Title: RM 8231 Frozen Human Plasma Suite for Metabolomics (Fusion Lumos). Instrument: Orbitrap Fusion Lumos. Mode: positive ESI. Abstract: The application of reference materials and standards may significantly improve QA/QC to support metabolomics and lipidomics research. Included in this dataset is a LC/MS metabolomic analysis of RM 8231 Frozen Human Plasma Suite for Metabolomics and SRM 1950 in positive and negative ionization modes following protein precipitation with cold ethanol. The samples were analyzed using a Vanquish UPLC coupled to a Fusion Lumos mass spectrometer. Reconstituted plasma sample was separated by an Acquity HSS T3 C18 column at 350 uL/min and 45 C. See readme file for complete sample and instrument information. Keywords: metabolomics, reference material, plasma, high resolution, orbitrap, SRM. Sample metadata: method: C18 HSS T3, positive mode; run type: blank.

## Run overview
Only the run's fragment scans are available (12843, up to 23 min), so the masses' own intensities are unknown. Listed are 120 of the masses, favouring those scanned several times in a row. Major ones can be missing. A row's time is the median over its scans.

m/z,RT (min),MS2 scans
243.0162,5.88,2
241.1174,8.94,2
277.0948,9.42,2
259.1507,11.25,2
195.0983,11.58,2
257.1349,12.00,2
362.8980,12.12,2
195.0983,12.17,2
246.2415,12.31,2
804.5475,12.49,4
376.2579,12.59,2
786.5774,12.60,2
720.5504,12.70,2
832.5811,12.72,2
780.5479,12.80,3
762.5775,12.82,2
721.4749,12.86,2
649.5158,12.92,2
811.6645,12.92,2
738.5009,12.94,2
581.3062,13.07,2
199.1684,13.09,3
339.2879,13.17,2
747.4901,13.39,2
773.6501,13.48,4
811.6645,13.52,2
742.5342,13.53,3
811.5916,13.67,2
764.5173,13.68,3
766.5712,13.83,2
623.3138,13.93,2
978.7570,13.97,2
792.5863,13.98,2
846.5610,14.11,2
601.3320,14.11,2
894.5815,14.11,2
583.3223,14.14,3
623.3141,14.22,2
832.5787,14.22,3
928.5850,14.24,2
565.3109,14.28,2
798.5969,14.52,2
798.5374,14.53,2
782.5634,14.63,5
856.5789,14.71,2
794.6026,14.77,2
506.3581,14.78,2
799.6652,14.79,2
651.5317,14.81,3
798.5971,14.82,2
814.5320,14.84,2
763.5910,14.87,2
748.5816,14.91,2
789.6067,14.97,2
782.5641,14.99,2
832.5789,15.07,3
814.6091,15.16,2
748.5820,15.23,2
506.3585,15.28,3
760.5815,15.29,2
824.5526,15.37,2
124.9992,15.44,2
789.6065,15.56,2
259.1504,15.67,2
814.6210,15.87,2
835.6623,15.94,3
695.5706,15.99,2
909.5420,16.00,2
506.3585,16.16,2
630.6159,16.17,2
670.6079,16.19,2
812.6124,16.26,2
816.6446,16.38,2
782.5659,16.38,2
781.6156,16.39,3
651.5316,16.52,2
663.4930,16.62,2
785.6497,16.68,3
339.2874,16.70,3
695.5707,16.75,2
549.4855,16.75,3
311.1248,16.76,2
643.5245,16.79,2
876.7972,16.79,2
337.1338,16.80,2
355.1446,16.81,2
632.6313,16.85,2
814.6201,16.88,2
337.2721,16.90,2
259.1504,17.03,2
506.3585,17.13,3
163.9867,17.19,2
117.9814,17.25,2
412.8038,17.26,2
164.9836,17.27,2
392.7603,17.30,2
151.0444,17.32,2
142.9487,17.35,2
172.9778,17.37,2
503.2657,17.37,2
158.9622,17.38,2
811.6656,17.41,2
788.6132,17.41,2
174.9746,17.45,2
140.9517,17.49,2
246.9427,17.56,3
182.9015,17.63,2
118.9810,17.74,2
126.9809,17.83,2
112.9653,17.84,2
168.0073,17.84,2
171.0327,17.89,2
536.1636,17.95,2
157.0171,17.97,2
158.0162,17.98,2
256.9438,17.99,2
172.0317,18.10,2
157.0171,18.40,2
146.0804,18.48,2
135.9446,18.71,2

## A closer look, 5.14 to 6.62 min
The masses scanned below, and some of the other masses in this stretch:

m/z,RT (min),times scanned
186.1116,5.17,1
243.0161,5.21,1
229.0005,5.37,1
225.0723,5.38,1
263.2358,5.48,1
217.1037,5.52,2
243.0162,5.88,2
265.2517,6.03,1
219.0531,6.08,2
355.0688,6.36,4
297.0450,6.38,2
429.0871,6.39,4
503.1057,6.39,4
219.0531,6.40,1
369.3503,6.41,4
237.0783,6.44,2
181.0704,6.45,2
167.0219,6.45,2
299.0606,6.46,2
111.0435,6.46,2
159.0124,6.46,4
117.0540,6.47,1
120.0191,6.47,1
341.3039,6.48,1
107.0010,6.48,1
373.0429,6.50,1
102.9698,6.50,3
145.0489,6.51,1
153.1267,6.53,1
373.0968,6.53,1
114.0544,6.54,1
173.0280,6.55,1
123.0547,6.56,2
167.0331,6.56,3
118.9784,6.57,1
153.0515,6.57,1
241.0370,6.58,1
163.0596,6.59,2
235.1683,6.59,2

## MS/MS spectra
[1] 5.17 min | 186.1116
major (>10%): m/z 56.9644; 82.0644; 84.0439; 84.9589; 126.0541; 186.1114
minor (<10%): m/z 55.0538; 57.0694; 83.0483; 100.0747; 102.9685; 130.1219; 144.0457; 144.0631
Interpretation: Composition C9H16NO3+; not identified further.
Annotated peaks:
186.1114 C9H16NO3+ precursor
130.1219 C7H16NO+ loss of C2O2
126.0541 C6H8NO2+ loss of C3H8O
100.0747 C5H10NO+ loss of C4H6O2
84.0439 C4H6NO+ loss of C5H10O2
83.0483 C5H7O+ loss of C4H9NO2
82.0644 C5H8N+ loss of C4H8O3
57.0694 C4H9+ loss of C5H7NO3
55.0538 C4H7+ loss of C5H9NO3

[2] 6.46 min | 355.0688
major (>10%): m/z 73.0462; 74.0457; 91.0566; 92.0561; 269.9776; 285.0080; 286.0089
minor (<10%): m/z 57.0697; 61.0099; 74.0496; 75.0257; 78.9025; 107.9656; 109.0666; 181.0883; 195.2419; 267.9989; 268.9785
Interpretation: Reads as metal adduct ion. This scan alone may not settle the call.

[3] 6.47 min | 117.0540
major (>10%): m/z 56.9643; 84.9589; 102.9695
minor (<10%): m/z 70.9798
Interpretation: Best ion formula, uncertain: C5H9O3+. The call may need more than this one scan. Much of the strong signal is not assigned to this ion.

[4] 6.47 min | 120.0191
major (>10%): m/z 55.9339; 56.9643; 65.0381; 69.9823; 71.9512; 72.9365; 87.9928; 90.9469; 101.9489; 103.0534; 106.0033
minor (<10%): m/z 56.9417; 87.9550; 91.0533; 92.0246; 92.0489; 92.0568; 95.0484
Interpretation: Losses from the precursor: CH4O to 87.9928. Low-mass fragments fit 65.0381 C5H5+.

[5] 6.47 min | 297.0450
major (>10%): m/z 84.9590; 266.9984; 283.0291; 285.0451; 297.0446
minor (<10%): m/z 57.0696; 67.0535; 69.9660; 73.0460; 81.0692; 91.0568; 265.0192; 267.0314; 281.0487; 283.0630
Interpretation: Low-mass fragments fit 81.0692 C6H9+, 67.0535 C5H7+, 57.0696 C4H9+. Formula candidates: C10H9N4O7+, score 0.50.

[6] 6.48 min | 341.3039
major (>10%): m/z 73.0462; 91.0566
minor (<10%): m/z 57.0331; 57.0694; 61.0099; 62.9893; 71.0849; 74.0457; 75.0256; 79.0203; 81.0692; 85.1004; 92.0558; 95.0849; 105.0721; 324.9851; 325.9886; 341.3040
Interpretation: Composition C21H41O3+; not identified further. This scan alone may not settle the call. Much of the strong signal is not assigned to this ion.

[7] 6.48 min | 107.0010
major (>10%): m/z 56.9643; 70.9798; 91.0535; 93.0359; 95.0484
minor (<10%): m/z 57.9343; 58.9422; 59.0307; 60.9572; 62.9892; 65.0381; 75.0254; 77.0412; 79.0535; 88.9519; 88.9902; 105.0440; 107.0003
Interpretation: Losses from the precursor: 2 H2O to 70.9798.

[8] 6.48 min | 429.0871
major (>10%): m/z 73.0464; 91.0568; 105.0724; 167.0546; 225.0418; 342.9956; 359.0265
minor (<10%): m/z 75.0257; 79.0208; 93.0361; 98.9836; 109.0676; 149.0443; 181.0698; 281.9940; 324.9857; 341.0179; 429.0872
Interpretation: Reads as siloxane background ion.

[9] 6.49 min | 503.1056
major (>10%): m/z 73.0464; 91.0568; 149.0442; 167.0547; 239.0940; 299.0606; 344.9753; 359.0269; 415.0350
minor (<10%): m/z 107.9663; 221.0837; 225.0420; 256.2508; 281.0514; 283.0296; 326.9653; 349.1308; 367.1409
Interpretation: Reads as siloxane background ion.

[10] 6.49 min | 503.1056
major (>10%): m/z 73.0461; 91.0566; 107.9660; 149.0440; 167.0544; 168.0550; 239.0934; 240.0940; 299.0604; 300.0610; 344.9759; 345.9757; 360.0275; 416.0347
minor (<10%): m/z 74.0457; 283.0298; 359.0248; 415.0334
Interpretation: Reads as siloxane background ion.

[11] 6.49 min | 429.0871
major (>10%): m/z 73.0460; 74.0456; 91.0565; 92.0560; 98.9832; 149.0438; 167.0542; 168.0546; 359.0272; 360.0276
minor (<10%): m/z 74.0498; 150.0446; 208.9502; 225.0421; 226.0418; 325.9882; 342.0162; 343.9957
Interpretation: Reads as siloxane background ion. This scan alone may not settle the call.

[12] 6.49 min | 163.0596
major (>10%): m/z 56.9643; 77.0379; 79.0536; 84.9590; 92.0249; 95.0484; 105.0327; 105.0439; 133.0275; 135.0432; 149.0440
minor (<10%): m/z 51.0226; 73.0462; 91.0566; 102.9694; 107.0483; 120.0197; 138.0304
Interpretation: Best ion formula, uncertain: C6H11O5+. Another ion of the same compound would help confirm this.

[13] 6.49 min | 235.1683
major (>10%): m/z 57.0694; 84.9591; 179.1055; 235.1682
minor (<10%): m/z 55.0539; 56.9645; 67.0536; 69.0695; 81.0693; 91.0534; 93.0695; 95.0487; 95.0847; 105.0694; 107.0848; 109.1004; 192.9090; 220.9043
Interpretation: [M+H]+ of C15H22O2; a weak lead is 3,5-Ditert-butyl-4-hydroxybenzaldehyde, CC(C)(C)c1cc(C=O)cc(C(C)(C)C)c1O or something close to it.
Annotated peaks:
235.1682 C15H23O2+ precursor
179.1055 C11H15O2+ loss of C4H8
109.1004 C8H13+ loss of C7H10O2
107.0848 C8H11+ loss of C7H12O2
105.0694 C8H9+ loss of C7H14O2
95.0847 C7H11+ loss of C8H12O2
95.0487 C6H7O+ loss of C9H16O
93.0695 C7H9+ loss of C8H14O2
91.0534 C7H7+ loss of C8H16O2
81.0693 C6H9+ loss of C9H14O2
69.0695 C5H9+ loss of C10H14O2
67.0536 C5H7+ loss of C10H16O2
57.0694 C4H9+ loss of C11H14O2
55.0539 C4H7+ loss of C11H16O2
Possible structures for C15H22O2 [M+H]+ (probability):
3,5-Ditert-butyl-4-hydroxybenzaldehyde, CC(C)(C)c1cc(C=O)cc(C(C)(C)C)c1O: 18%
3,5-Di-tert-butylsalicylaldehyde, CC(C)(C)c1cc(C=O)c(O)c(C(C)(C)C)c1: 12%
something else: 70%

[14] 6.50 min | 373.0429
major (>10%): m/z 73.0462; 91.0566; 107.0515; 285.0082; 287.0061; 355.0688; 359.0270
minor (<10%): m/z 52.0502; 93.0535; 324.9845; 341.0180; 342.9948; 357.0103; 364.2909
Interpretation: Reads as siloxane background ion.

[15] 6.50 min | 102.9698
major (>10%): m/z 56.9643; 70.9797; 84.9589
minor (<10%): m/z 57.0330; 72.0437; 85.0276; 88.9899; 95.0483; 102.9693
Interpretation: Probably not a sample metabolite as such: calcium adduct ion, CaCH3O3+.

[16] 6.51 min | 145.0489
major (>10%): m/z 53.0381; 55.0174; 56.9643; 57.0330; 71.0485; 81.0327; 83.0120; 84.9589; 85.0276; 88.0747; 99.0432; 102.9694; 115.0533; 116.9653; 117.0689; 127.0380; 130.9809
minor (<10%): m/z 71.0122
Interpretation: Composition C6H9O4+; not identified further.
Annotated peaks:
127.0380 C6H7O3+ loss of H2O
99.0432 C5H7O2+ loss of CH2O2
85.0276 C4H5O2+ loss of C2H4O2
83.0120 C4H3O2+ loss of C2H6O2
81.0327 C5H5O+ loss of CH2O2 + H2O
71.0485 C4H7O+ loss of C2H2O3
71.0122 C3H3O2+ loss of C3H6O2
57.0330 C3H5O+ loss of C3H4O3
55.0174 C3H3O+ loss of C3H6O3
53.0381 C4H5+ loss of C2H4O4

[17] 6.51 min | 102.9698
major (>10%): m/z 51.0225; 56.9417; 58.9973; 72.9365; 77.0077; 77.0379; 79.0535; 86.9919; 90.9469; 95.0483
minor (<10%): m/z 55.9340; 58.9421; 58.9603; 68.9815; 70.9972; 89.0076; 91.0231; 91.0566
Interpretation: Not annotated.

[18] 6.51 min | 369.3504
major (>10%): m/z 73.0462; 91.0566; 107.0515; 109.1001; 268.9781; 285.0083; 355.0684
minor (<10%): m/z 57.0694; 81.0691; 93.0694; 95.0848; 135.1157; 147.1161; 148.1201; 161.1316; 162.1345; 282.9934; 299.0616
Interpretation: Composition C27H45+; not identified further. This scan alone may not settle the call. Much of the strong signal is not assigned to this ion.

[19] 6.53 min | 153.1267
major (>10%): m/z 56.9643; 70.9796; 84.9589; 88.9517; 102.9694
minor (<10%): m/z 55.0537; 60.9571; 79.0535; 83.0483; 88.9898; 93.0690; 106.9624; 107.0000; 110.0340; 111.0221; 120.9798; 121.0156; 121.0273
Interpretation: Likely formula C10H16O ([M+H]+, ion C10H17O+). Much of the strong signal is not assigned to this ion.

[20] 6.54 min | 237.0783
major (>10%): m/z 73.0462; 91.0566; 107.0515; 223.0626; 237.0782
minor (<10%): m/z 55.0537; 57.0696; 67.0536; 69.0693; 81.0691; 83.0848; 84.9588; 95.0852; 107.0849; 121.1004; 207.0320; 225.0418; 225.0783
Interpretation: Reads as siloxane background ion.

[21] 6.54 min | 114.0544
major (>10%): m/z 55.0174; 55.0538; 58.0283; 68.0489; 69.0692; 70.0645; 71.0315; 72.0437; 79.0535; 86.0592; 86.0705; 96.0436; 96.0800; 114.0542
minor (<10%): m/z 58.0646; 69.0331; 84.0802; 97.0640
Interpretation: Likely formula C5H7NO2 ([M+H]+, ion C5H8NO2+).
Annotated peaks:
114.0542 C5H8NO2+ precursor
96.0436 C5H6NO+ loss of H2O
86.0592 C4H8NO+ loss of CO
72.0437 C3H6NO+ loss of C2H2O
70.0645 C4H8N+ loss of CO2
69.0331 C4H5O+ loss of CH3NO
68.0489 C4H6N+ loss of CH2O2
58.0646 C3H8N+ loss of C2O2
58.0283 C2H4NO+ loss of C3H4O
55.0538 C4H7+ loss of CHNO2
55.0174 C3H3O+ loss of C2H5NO

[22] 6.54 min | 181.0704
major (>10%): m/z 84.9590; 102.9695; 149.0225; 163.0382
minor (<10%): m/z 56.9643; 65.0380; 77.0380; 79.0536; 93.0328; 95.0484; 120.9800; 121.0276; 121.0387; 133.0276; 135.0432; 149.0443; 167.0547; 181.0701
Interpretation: Best ion formula, uncertain: C7H9N4O2+. This scan alone may not settle the call. Much of the strong signal is not assigned to this ion.

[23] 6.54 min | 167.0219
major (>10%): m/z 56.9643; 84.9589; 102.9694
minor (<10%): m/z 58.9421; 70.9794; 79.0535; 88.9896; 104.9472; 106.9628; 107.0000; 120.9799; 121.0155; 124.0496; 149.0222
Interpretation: Reads as inorganic or metal-containing ion.

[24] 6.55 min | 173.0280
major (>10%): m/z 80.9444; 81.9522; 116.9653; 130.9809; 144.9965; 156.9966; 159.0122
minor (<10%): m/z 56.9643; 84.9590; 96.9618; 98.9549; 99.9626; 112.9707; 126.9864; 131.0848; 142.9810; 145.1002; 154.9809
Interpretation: Reads as inorganic or metal-containing ion.

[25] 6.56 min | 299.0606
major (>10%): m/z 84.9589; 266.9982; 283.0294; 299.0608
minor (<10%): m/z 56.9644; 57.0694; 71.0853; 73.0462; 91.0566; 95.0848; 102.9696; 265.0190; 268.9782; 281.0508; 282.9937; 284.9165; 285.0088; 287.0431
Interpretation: Low-mass fragments fit 95.0848 C7H11+, 71.0853 C5H11+, 57.0694 C4H9+.

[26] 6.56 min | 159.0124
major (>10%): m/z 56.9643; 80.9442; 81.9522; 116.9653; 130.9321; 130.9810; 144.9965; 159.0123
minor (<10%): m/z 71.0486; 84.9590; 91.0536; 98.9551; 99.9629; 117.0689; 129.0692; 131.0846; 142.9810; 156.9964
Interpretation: Losses from the precursor: C2H4 to 130.9810, C3H6 to 116.9653. Low-mass fragments fit 71.0486 C4H7O+.

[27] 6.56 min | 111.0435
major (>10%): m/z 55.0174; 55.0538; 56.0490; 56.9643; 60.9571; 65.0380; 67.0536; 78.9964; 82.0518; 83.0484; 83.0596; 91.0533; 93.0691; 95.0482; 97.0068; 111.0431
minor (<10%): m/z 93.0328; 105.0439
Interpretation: Likely formula C6H6O2 ([M+H]+, ion C6H7O2+).
Annotated peaks:
111.0431 C6H7O2+ precursor
93.0328 C6H5O+ loss of H2O
83.0484 C5H7O+ loss of CO
67.0536 C5H7+ loss of CO2
65.0380 C5H5+ loss of CH2O2
55.0538 C4H7+ loss of C2O2
55.0174 C3H3O+ loss of C3H4O
Possible structures for C6H6O2 [M+H]+ (probability):
Hydroquinone, Oc1ccc(O)cc1: 5%
Resorcinol, Oc1cccc(O)c1: 4%
Catechol, Oc1ccccc1O: 4%
something else: 87%

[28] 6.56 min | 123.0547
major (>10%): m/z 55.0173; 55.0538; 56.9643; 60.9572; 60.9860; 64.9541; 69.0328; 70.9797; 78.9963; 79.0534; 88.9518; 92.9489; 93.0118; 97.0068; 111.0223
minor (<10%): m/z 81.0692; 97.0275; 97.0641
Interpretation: Composition C6H7N2O+; not identified further. This scan alone may not settle the call. Much of the strong signal is not assigned to this ion.

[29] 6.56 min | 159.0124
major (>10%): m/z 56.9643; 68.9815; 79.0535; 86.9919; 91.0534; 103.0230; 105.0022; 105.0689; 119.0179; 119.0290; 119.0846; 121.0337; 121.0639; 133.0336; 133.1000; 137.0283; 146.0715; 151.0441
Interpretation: Not annotated.

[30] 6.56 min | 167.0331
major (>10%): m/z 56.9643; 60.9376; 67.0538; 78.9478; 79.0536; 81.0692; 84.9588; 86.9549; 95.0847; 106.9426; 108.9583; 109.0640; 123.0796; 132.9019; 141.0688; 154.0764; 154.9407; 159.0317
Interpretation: Best ion formula, uncertain: C8H7O4+. Much of the strong signal is not assigned to this ion.

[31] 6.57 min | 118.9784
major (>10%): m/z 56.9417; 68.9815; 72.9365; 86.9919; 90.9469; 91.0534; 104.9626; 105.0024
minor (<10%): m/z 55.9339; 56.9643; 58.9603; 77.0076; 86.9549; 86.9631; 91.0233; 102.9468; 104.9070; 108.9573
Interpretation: Probably not a sample metabolite as such: iron adduct ion, FeC2H7O2+.

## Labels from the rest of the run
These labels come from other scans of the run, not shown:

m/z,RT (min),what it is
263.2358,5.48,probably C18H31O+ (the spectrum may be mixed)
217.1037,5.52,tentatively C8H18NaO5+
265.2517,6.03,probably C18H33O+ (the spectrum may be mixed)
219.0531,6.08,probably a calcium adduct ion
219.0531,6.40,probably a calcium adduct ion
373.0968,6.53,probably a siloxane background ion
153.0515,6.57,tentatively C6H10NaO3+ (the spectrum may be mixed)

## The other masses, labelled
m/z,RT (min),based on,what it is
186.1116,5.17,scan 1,C9H16NO3+
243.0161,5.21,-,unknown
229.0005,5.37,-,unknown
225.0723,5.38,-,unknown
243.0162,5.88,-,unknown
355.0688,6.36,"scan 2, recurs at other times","probably a metal adduct ion (perhaps background, or a peak's tail)"
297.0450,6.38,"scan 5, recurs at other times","unknown (perhaps background, or a peak's tail)"
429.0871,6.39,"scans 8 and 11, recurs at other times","probably a siloxane background ion (perhaps background, or a peak's tail)"
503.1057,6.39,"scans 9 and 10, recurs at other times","probably a siloxane background ion (perhaps background, or a peak's tail)"
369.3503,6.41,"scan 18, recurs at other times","probably C27H45+ (the spectrum may be mixed) (perhaps background, or a peak's tail)"
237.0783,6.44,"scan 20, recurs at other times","probably a siloxane background ion (perhaps background, or a peak's tail)"
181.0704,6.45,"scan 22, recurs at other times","tentatively C7H9N4O2+ (the spectrum may be mixed) (perhaps background, or a peak's tail)"
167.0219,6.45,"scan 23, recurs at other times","probably an inorganic or metal-containing ion (perhaps background, or a peak's tail)"
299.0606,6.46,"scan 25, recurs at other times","unknown (perhaps background, or a peak's tail)"
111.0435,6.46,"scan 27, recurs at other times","probably C6H6O2 [M+H]+ (perhaps background, or a peak's tail)"
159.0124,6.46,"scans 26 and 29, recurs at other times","unknown (perhaps background, or a peak's tail)"
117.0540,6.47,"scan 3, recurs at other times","tentatively C5H9O3+ (the spectrum may be mixed) (perhaps background, or a peak's tail)"
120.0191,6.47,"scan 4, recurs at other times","unknown (perhaps background, or a peak's tail)"
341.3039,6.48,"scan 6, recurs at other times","probably C21H41O3+ (the spectrum may be mixed) (perhaps background, or a peak's tail)"
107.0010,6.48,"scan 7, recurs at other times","unknown (perhaps background, or a peak's tail)"
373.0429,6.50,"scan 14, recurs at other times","probably a siloxane background ion (perhaps background, or a peak's tail)"
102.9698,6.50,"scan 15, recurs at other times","probably a calcium adduct ion (perhaps background, or a peak's tail)"
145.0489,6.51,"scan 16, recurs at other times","C6H9O4+ (perhaps background, or a peak's tail)"
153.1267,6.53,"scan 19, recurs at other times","probably C10H16O [M+H]+ (the spectrum may be mixed) (perhaps background, or a peak's tail)"
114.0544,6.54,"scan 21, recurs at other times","probably C5H7NO2 [M+H]+ (perhaps background, or a peak's tail)"
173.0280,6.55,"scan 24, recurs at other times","probably an inorganic or metal-containing ion (perhaps background, or a peak's tail)"
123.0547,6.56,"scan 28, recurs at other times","probably C6H7N2O+ (the spectrum may be mixed) (perhaps background, or a peak's tail)"
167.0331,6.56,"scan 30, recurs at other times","tentatively C8H7O4+ (the spectrum may be mixed) (perhaps background, or a peak's tail)"
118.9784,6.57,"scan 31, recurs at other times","probably an iron adduct ion (perhaps background, or a peak's tail)"
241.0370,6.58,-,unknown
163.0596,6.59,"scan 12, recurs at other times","tentatively C6H11O5+ (perhaps background, or a peak's tail)"
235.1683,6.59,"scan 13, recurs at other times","tentatively 3,5-Ditert-butyl-4-hydroxybenzaldehyde or an isomer, C15H22O2 [M+H]+, usually a lab contaminant (perhaps background, or a peak's tail)"